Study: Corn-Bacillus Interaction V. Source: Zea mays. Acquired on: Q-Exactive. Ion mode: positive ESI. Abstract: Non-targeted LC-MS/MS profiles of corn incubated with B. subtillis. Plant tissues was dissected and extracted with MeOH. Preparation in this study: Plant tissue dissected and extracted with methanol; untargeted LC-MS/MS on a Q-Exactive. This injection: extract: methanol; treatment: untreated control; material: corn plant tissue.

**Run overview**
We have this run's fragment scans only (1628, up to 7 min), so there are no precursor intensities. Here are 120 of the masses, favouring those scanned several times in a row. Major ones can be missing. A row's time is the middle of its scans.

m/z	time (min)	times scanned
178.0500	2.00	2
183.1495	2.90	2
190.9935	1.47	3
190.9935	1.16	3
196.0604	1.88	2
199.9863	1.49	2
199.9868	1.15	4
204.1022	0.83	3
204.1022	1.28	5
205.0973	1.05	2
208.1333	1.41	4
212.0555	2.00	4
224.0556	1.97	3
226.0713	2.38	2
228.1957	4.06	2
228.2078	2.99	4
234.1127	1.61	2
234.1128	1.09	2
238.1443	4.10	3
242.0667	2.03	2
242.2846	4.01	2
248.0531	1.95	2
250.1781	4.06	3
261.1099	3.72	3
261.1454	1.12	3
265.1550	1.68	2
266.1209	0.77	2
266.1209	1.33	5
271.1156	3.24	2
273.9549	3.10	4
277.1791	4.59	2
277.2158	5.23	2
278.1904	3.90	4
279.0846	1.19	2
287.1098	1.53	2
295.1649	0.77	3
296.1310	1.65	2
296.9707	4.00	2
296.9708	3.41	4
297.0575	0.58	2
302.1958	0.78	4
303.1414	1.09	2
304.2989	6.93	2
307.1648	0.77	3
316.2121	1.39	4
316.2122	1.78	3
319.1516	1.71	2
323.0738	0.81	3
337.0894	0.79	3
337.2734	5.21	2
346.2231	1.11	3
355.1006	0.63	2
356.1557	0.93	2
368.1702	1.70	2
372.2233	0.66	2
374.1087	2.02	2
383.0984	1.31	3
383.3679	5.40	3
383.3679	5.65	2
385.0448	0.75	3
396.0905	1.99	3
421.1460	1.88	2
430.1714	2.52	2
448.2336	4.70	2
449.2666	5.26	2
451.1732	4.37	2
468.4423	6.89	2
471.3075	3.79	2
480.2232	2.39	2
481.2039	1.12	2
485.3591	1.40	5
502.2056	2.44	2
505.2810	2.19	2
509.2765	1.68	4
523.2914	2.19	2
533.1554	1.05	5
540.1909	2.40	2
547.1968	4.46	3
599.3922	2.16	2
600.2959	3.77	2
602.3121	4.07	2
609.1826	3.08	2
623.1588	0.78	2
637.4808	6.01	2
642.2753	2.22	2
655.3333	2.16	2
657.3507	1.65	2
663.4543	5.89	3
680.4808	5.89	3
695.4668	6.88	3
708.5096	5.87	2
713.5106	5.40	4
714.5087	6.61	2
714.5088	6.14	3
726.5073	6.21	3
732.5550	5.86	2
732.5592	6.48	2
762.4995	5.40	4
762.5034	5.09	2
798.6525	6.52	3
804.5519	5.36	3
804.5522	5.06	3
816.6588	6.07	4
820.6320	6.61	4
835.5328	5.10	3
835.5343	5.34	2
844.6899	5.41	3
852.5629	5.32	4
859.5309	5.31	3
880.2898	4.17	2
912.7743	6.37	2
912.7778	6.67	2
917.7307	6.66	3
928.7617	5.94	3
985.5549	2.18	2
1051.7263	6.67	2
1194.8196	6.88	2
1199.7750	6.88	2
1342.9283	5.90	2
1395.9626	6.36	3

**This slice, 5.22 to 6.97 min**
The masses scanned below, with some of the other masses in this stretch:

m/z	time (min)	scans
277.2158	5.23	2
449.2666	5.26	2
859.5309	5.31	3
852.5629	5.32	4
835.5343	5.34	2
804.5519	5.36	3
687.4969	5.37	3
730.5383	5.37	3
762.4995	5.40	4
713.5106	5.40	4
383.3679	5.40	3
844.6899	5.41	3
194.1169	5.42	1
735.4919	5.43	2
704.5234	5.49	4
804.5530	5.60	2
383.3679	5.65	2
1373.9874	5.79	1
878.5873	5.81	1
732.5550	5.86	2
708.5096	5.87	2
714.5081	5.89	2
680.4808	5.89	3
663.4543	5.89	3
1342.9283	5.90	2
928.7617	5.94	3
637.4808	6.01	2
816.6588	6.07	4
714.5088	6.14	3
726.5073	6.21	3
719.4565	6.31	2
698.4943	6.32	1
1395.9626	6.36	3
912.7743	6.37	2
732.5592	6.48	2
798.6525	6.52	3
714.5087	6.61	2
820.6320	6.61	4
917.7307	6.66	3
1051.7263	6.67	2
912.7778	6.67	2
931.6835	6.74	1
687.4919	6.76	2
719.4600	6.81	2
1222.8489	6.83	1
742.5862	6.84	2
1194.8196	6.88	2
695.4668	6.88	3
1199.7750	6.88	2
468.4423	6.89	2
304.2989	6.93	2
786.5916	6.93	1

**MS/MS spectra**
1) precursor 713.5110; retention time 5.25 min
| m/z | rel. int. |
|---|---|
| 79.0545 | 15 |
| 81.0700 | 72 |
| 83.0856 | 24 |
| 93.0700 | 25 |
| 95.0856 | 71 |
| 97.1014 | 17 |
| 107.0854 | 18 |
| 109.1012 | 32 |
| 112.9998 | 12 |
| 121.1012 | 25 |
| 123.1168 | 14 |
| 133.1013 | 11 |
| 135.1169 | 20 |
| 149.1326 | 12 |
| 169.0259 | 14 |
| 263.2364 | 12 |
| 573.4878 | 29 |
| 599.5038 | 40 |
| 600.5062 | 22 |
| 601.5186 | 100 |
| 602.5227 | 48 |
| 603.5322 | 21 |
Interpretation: Ion formula probably C40H74O8P+. This ion alone may not settle the call.
Annotated peaks: 79.0545 C6H7+; 81.0700 C6H9+; 83.0856 C6H11+; 93.0700 C7H9+; 95.0856 C7H11+; 97.1014 C7H13+; 107.0854 C8H11+; 109.1012 C8H13+; 112.9998 CH6O4P+; 121.1012 C9H13+; 123.1168 C9H15+; 133.1013 C10H13+; 135.1169 C10H15+; 149.1326 C11H17+; 169.0259 C4H10O5P+; 263.2364 C18H31O+; 573.4878 C37H65O4+; 599.5038 C39H67O4+; 601.5186 C39H69O4+; 603.5322 C39H71O4+

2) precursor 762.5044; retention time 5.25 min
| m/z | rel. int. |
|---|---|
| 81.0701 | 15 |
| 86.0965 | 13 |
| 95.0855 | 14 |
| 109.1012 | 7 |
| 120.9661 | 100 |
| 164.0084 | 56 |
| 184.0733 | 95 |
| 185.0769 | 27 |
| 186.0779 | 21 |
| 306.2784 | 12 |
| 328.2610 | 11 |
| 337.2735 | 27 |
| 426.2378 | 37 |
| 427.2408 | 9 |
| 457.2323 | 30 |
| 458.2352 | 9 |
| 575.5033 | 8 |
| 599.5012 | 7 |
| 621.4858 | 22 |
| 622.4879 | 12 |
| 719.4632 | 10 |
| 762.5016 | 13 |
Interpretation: The ion is C41H74NNaO8P+. Class: Glycerophospholipids. This ion alone may not settle the call.
Annotated peaks: 81.0701 C6H9+; 86.0965 C5H12N+; 95.0855 C7H11+; 109.1012 C8H13+; 164.0084 C2H8NNaO4P+; 328.2610 C20H35NNaO+; 337.2735 C21H37O3+; 426.2378 C20H38NNaO5P+; 457.2323 C21H39NaO7P+; 719.4632 C39H69NaO8P+ (loss of C2H5N); 762.5016 C41H74NNaO8P+ (precursor)

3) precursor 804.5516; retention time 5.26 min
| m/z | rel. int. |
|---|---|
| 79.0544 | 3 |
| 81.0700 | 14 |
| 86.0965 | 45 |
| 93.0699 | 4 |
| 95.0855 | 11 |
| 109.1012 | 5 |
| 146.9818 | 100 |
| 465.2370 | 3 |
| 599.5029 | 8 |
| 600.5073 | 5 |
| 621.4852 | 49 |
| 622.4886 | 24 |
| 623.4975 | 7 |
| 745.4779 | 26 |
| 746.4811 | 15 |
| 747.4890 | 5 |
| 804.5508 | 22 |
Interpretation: Tentatively the lipid PC 36:4 (C44H80NO8P, [M+Na]+).
Annotated peaks: 81.0700 C6H9+; 86.0965 C5H12N+; 93.0699 C7H9+; 95.0855 C7H11+; 109.1012 C8H13+; 146.9818 C2H5NaO4P+; 600.5073 C33H72NNaO4P+; 745.4779 C41H71NaO8P+ (loss of C3H9N); 804.5508 C44H80NNaO8P+ (precursor)

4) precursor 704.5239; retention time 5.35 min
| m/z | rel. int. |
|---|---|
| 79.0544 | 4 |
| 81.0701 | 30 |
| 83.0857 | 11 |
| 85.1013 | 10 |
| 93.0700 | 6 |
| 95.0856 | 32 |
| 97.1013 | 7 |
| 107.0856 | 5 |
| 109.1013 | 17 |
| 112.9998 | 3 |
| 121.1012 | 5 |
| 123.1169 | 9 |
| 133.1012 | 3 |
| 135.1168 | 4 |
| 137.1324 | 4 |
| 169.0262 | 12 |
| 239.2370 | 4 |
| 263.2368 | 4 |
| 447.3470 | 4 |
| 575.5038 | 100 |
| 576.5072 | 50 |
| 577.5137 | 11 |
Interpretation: Likely formula C38H71O8P ([M+NH4]+, ion C38H75NO8P+). Class: Glycerophospholipids.
Annotated peaks: 79.0544 C6H7+; 81.0701 C6H9+; 83.0857 C6H11+; 85.1013 C6H13+; 93.0700 C7H9+; 95.0856 C7H11+; 97.1013 C7H13+; 107.0856 C8H11+; 109.1013 C8H13+; 121.1012 C9H13+; 123.1169 C9H15+; 169.0262 C4H10O5P+; 239.2370 C16H31O+; 263.2368 C18H31O+; 575.5038 C37H67O4+

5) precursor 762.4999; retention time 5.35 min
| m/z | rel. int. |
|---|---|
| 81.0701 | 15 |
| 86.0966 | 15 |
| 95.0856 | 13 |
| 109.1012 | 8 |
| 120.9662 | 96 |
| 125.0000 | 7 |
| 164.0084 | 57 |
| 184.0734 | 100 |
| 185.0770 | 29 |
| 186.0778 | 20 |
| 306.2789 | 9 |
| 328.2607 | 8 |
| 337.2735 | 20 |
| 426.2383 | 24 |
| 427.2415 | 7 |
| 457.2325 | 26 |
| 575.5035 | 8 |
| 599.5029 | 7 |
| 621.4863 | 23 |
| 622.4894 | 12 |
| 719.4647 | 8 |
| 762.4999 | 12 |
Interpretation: Small ions: 109.1012 C8H13+, 95.0856 C7H11+, 86.0966 C5H12N+, 81.0701 C6H9+.

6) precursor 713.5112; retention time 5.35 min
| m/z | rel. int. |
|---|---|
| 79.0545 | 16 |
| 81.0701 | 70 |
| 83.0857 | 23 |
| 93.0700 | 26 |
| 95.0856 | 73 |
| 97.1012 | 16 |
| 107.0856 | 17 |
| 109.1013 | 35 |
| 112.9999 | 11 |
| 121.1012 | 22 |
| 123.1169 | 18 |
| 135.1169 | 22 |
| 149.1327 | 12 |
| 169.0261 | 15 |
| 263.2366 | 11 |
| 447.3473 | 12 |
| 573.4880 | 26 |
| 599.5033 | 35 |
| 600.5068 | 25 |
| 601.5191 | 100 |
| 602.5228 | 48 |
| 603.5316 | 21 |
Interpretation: Ion formula probably C40H74O8P+. This ion alone may not settle the call.
Annotated peaks: 79.0545 C6H7+; 81.0701 C6H9+; 83.0857 C6H11+; 93.0700 C7H9+; 95.0856 C7H11+; 97.1012 C7H13+; 107.0856 C8H11+; 109.1013 C8H13+; 112.9999 CH6O4P+; 121.1012 C9H13+; 123.1169 C9H15+; 135.1169 C10H15+; 149.1327 C11H17+; 169.0261 C4H10O5P+; 263.2366 C18H31O+; 447.3473 C28H47O4+; 573.4880 C37H65O4+; 599.5033 C39H67O4+; 601.5191 C39H69O4+

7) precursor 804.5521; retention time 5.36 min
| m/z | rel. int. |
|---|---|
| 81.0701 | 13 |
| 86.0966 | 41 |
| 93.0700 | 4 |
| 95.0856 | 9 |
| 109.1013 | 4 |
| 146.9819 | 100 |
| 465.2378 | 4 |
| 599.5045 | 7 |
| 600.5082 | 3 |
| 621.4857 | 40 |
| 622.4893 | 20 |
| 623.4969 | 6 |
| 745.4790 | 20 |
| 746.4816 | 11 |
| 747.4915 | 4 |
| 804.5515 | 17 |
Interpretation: Tentatively the lipid PC 36:4 (C44H80NO8P, [M+Na]+).
Annotated peaks: 81.0701 C6H9+; 86.0966 C5H12N+; 95.0856 C7H11+; 109.1013 C8H13+; 146.9819 C2H5NaO4P+; 745.4790 C41H71NaO8P+ (loss of C3H9N); 804.5515 C44H80NNaO8P+ (precursor)

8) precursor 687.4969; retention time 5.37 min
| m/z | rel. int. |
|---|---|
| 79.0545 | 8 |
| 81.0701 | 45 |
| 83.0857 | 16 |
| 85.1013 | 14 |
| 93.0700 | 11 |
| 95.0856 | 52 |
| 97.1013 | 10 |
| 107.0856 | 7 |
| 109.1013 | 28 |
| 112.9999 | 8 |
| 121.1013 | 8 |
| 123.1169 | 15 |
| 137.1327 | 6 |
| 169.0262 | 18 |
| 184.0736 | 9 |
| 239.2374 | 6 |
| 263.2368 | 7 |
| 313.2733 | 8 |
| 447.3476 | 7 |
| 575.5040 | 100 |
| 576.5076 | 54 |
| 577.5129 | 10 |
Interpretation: Likely formula C38H71O8P ([M+H]+, ion C38H72O8P+). Class: Glycerophospholipids.
Chance of each structure for C38H71O8P [M+H]+: CCCCCC=CCC=CCCCCCCCC(=O)OC(COC(=O)CCCCCCCCCCCCCCC)COP(=O)(O)OC (0.21); CCCCCCCC=CCCCCCCCC(=O)OCC(COP(=O)(O)OC)OC(=O)CCCCCCCC=CCCCCCCC (0.05); other (0.74)
Annotated peaks: 79.0545 C6H7+; 81.0701 C6H9+; 83.0857 C6H11+; 85.1013 C6H13+; 93.0700 C7H9+; 95.0856 C7H11+; 97.1013 C7H13+; 107.0856 C8H11+; 109.1013 C8H13+; 112.9999 CH6O4P+; 121.1013 C9H13+; 123.1169 C9H15+; 137.1327 C10H17+; 169.0262 C4H10O5P+; 239.2374 C16H31O+; 263.2368 C18H31O+; 313.2733 C19H37O3+; 447.3476 C28H47O4+; 575.5040 C37H67O4+

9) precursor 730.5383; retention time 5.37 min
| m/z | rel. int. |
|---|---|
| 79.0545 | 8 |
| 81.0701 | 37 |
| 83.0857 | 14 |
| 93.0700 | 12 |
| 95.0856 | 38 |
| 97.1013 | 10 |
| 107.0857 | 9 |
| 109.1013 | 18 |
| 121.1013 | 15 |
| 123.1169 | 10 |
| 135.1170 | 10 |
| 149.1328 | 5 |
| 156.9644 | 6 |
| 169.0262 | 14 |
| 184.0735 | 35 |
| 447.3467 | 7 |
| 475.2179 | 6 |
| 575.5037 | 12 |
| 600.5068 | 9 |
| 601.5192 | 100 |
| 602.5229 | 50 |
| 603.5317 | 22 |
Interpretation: Tentatively PE-NMe(16:1(9Z)/18:1(11Z)), CCCCCCC=CCCCCCCCCCC(=O)OC(COC(=O)CCCCCCCC=CCCCCCC)COP(=O)(O)OCCNC or a related isomer (C40H76NO8P, [M+H]+). Class: Glycerophospholipids. A better scan would help confirm this.
Annotated peaks: 79.0545 C6H7+; 81.0701 C6H9+; 83.0857 C6H11+; 93.0700 C7H9+; 95.0856 C7H11+; 97.1013 C7H13+; 107.0857 C8H11+; 109.1013 C8H13+; 121.1013 C9H13+; 123.1169 C9H15+; 135.1170 C10H15+; 149.1328 C11H17+; 169.0262 C4H10O5P+; 184.0735 C5H15NO4P+; 447.3467 C28H47O4+; 575.5037 C37H67O4+; 601.5192 C39H69O4+; 603.5317 C39H71O4+

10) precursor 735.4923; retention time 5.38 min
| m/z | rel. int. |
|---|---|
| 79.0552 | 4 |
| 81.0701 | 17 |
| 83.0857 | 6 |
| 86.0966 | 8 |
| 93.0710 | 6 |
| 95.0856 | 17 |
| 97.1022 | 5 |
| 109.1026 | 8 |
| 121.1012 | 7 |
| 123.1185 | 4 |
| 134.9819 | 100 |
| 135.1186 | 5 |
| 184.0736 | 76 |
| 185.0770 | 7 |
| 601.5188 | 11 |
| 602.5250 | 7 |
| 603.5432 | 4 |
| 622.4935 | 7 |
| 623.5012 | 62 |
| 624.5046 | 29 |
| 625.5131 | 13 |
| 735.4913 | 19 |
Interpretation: Small ions: 121.1012 C9H13+, 95.0856 C7H11+, 86.0966 C5H12N+, 83.0857 C6H11+, 81.0701 C6H9+.

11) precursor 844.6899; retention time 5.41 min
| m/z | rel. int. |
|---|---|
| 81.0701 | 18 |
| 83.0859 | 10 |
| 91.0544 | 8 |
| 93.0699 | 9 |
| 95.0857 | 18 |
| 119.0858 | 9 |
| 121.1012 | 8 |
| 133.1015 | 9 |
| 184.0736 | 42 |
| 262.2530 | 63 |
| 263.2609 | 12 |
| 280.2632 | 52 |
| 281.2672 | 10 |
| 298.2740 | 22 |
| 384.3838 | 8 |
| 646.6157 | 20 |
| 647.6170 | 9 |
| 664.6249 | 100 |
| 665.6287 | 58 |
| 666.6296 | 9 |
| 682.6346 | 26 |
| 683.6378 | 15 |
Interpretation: Precursor loses C6H10O5 to 682.6346, C6H12O6 to 664.6249. Small ions: 133.1015 C10H13+, 121.1012 C9H13+, 119.0858 C9H11+, 95.0857 C7H11+, 93.0699 C7H9+, 91.0544 C7H7+, 83.0859 C6H11+, 81.0701 C6H9+. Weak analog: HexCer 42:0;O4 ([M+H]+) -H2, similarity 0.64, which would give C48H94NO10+.

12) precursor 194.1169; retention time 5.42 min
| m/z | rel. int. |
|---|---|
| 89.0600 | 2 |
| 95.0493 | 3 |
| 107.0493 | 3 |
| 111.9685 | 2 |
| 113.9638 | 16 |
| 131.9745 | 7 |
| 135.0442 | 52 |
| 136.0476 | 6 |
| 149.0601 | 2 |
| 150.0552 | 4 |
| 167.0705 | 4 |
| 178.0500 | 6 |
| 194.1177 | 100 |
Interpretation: Ion formula probably C11H16NO2+.
Annotated peaks: 95.0493 C6H7O+ (loss of C5H9NO); 107.0493 C7H7O+ (loss of C4H9NO); 135.0442 C8H7O2+ (loss of C3H9N); 150.0552 C8H8NO2+ (loss of C3H8); 194.1177 C11H16NO2+ (precursor)

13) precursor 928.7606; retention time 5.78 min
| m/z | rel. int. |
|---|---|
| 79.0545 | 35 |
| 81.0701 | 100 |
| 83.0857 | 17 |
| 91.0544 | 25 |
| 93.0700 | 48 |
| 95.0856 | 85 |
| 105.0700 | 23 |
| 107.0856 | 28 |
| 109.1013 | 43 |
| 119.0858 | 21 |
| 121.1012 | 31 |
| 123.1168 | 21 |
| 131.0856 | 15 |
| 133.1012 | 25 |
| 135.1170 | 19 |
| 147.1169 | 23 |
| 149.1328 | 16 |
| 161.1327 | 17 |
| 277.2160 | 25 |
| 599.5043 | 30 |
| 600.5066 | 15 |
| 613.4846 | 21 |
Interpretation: Ion formula probably C57H102NO8+.
Annotated peaks: 79.0545 C6H7+; 81.0701 C6H9+; 83.0857 C6H11+; 91.0544 C7H7+; 93.0700 C7H9+; 95.0856 C7H11+; 105.0700 C8H9+; 107.0856 C8H11+; 109.1013 C8H13+; 119.0858 C9H11+; 121.1012 C9H13+; 123.1168 C9H15+; 131.0856 C10H11+; 133.1012 C10H13+; 135.1170 C10H15+; 147.1169 C11H15+; 149.1328 C11H17+; 161.1327 C12H17+; 277.2160 C18H29O2+; 599.5043 C39H67O4+; 613.4846 C39H65O5+

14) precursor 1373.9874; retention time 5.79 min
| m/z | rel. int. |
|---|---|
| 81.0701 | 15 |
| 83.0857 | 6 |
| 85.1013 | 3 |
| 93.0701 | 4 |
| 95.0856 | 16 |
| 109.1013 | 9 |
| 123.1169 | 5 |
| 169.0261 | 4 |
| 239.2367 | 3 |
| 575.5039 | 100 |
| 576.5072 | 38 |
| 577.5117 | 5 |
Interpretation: Ion formula probably C76H143O16P2+. Some main peaks are unassigned, so the spectrum may be mixed.

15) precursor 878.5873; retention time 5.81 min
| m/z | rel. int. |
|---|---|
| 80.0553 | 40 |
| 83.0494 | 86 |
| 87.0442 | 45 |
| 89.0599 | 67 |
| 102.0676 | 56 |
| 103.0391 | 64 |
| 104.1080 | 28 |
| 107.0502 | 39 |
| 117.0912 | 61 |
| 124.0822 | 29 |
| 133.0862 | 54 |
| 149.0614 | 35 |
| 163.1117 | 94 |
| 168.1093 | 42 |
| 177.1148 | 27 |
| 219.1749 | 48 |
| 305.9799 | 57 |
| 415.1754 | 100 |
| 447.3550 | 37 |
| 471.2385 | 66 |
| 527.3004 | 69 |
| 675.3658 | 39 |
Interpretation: Small ions: 133.0862 C6H13O3+, 117.0912 C6H13O2+, 103.0391 C4H7O3+, 89.0599 C4H9O2+, 87.0442 C4H7O2+, 83.0494 C5H7O+.

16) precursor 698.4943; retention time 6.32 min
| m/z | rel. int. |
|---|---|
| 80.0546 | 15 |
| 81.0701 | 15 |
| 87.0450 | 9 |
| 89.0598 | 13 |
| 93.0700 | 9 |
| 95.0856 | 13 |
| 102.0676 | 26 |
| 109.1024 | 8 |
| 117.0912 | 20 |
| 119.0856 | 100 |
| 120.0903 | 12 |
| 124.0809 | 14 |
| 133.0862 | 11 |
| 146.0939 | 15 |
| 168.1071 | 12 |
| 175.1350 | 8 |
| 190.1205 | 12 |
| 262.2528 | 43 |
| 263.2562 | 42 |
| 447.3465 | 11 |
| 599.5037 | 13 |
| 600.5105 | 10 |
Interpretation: Small ions: 133.0862 C6H13O3+, 119.0856 C9H11+, 117.0912 C6H13O2+, 95.0856 C7H11+, 93.0700 C7H9+, 89.0598 C4H9O2+, 87.0450 C4H7O2+, 81.0701 C6H9+.

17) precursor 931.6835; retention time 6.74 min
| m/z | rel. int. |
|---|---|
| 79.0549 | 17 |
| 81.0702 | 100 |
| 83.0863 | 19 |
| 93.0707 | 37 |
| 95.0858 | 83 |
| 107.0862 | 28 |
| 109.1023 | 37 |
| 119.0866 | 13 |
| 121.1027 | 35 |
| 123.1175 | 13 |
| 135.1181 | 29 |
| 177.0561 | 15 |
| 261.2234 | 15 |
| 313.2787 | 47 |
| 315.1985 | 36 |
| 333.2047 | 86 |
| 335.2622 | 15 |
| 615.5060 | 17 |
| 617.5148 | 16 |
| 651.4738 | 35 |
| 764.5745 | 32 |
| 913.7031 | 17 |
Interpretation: Ion formula probably C57H96KO7+.
Annotated peaks: 79.0549 C6H7+; 81.0702 C6H9+; 83.0863 C6H11+; 93.0707 C7H9+; 95.0858 C7H11+; 107.0862 C8H11+; 123.1175 C9H15+; 333.2047 C20H29O4+; 617.5148 C39H69O5+; 651.4738 C40H68KO4+; 764.5745 C47H81KO5+•

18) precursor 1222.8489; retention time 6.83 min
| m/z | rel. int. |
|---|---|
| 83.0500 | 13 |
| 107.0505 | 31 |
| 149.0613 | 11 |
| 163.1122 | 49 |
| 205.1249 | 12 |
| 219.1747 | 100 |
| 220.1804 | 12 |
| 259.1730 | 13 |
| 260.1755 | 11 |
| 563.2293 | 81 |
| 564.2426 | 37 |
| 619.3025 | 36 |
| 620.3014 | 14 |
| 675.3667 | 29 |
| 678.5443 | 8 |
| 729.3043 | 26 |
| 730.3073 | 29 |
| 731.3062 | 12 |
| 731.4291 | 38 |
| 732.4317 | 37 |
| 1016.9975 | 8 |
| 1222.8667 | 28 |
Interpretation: Small ions: 163.1122 C11H15O+, 83.0500 C5H7O+.

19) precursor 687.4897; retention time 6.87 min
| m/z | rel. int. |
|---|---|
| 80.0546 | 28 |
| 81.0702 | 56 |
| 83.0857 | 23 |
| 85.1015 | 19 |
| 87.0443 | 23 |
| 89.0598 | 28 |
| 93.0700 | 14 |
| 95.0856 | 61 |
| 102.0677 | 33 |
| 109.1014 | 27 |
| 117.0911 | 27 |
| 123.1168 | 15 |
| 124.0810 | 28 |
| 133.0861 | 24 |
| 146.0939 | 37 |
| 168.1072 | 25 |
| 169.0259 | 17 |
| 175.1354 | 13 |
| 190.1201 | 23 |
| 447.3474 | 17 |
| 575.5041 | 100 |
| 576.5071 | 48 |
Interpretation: Small ions: 133.0861 C6H13O3+, 123.1168 C9H15+, 109.1014 C8H13+, 95.0856 C7H11+, 93.0700 C7H9+, 89.0598 C4H9O2+, 87.0443 C4H7O2+, 85.1015 C6H13+, 83.0857 C6H11+, 81.0702 C6H9+.

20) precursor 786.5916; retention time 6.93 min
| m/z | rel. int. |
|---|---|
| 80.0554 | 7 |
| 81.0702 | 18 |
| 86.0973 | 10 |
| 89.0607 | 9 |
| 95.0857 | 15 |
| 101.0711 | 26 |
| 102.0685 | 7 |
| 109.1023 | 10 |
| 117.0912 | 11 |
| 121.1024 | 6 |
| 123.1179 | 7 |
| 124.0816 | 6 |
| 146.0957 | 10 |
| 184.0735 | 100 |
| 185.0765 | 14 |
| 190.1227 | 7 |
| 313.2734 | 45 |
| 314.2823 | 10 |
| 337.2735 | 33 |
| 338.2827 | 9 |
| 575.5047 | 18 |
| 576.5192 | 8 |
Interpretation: Small ions: 146.0957 C10H12N+, 117.0912 C6H13O2+, 101.0711 C4H9N2O+, 95.0857 C7H11+, 86.0973 C5H12N+, 81.0702 C6H9+.

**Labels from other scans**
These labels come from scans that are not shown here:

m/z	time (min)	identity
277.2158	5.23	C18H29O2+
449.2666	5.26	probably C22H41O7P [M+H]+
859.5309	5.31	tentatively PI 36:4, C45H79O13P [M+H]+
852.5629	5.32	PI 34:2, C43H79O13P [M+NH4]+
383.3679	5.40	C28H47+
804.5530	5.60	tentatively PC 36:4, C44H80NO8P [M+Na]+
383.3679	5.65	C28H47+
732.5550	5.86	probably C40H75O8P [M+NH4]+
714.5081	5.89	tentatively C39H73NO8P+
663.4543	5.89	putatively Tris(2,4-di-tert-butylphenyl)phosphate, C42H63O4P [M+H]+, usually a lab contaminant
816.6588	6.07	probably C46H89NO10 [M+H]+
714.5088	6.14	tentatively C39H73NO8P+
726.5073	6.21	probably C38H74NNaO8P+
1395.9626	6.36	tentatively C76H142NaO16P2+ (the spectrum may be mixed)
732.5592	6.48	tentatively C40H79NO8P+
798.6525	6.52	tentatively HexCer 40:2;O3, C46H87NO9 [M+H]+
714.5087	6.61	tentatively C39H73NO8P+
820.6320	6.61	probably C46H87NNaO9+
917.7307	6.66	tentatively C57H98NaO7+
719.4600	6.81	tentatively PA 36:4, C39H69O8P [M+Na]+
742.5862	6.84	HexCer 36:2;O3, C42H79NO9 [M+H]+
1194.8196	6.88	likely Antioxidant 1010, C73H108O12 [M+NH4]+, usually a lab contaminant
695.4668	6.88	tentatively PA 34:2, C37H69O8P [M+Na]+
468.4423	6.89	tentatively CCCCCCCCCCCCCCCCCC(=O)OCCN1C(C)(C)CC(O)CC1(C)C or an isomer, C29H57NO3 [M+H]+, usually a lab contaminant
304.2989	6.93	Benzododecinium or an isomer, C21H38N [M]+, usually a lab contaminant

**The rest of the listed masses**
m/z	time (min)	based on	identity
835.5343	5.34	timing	probably [M+H]+ of the molecule that gives 852.5629 (PI 34:2)
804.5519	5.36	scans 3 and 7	tentatively PC 36:4, C44H80NO8P [M+Na]+
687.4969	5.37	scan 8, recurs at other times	probably C38H71O8P [M+H]+ (perhaps background, or a peak's tail)
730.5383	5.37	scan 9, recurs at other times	tentatively PE-NMe(16:1(9Z)/18:1(11Z)) or an isomer, C40H76NO8P [M+H]+ (perhaps background, or a peak's tail)
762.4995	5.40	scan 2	probably C41H74NNaO8P+
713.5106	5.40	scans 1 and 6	tentatively C40H74O8P+
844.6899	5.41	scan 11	no label
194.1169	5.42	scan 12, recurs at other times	tentatively C11H16NO2+ (perhaps background, or a peak's tail)
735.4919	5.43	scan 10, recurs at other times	no label (perhaps background, or a peak's tail)
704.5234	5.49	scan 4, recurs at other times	probably C38H71O8P [M+NH4]+ (perhaps background, or a peak's tail)
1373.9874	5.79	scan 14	tentatively C76H143O16P2+ (the spectrum may be mixed)
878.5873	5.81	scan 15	no label
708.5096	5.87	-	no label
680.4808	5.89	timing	probably [M+NH4]+ of the molecule that gives 663.4543 (putatively Tris(2,4-di-tert-butylphenyl)phosphate), usually a lab contaminant
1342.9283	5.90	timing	probably [2M+NH4]+ of the molecule that gives 663.4543 (putatively Tris(2,4-di-tert-butylphenyl)phosphate), usually a lab contaminant
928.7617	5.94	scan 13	tentatively C57H102NO8+
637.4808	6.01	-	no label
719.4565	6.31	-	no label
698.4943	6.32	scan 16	no label
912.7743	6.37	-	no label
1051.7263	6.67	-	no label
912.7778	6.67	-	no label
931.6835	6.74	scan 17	tentatively C57H96KO7+
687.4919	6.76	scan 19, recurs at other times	no label (perhaps background, or a peak's tail)
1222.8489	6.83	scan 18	no label
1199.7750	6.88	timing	probably [M+Na]+ of the molecule that gives 1194.8196 (likely Antioxidant 1010), usually a lab contaminant
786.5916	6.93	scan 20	no label

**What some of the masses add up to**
- At 5.32 min, 2 masses probably come from one molecule, PI 34:2 (C43H79O13P): 852.5629 [M+NH4]+ and 835.5343 [M+H]+.
- At 5.89 min, 3 masses probably come from one molecule, putatively Tris(2,4-di-tert-butylphenyl)phosphate (C42H63O4P), usually a lab contaminant: 663.4543 [M+H]+, 680.4808 [M+NH4]+ and 1342.9283 [2M+NH4]+.
- At 6.88 min, 2 masses probably come from one molecule, likely Antioxidant 1010 (C73H108O12), usually a lab contaminant: 1194.8196 [M+NH4]+ and 1199.7750 [M+Na]+.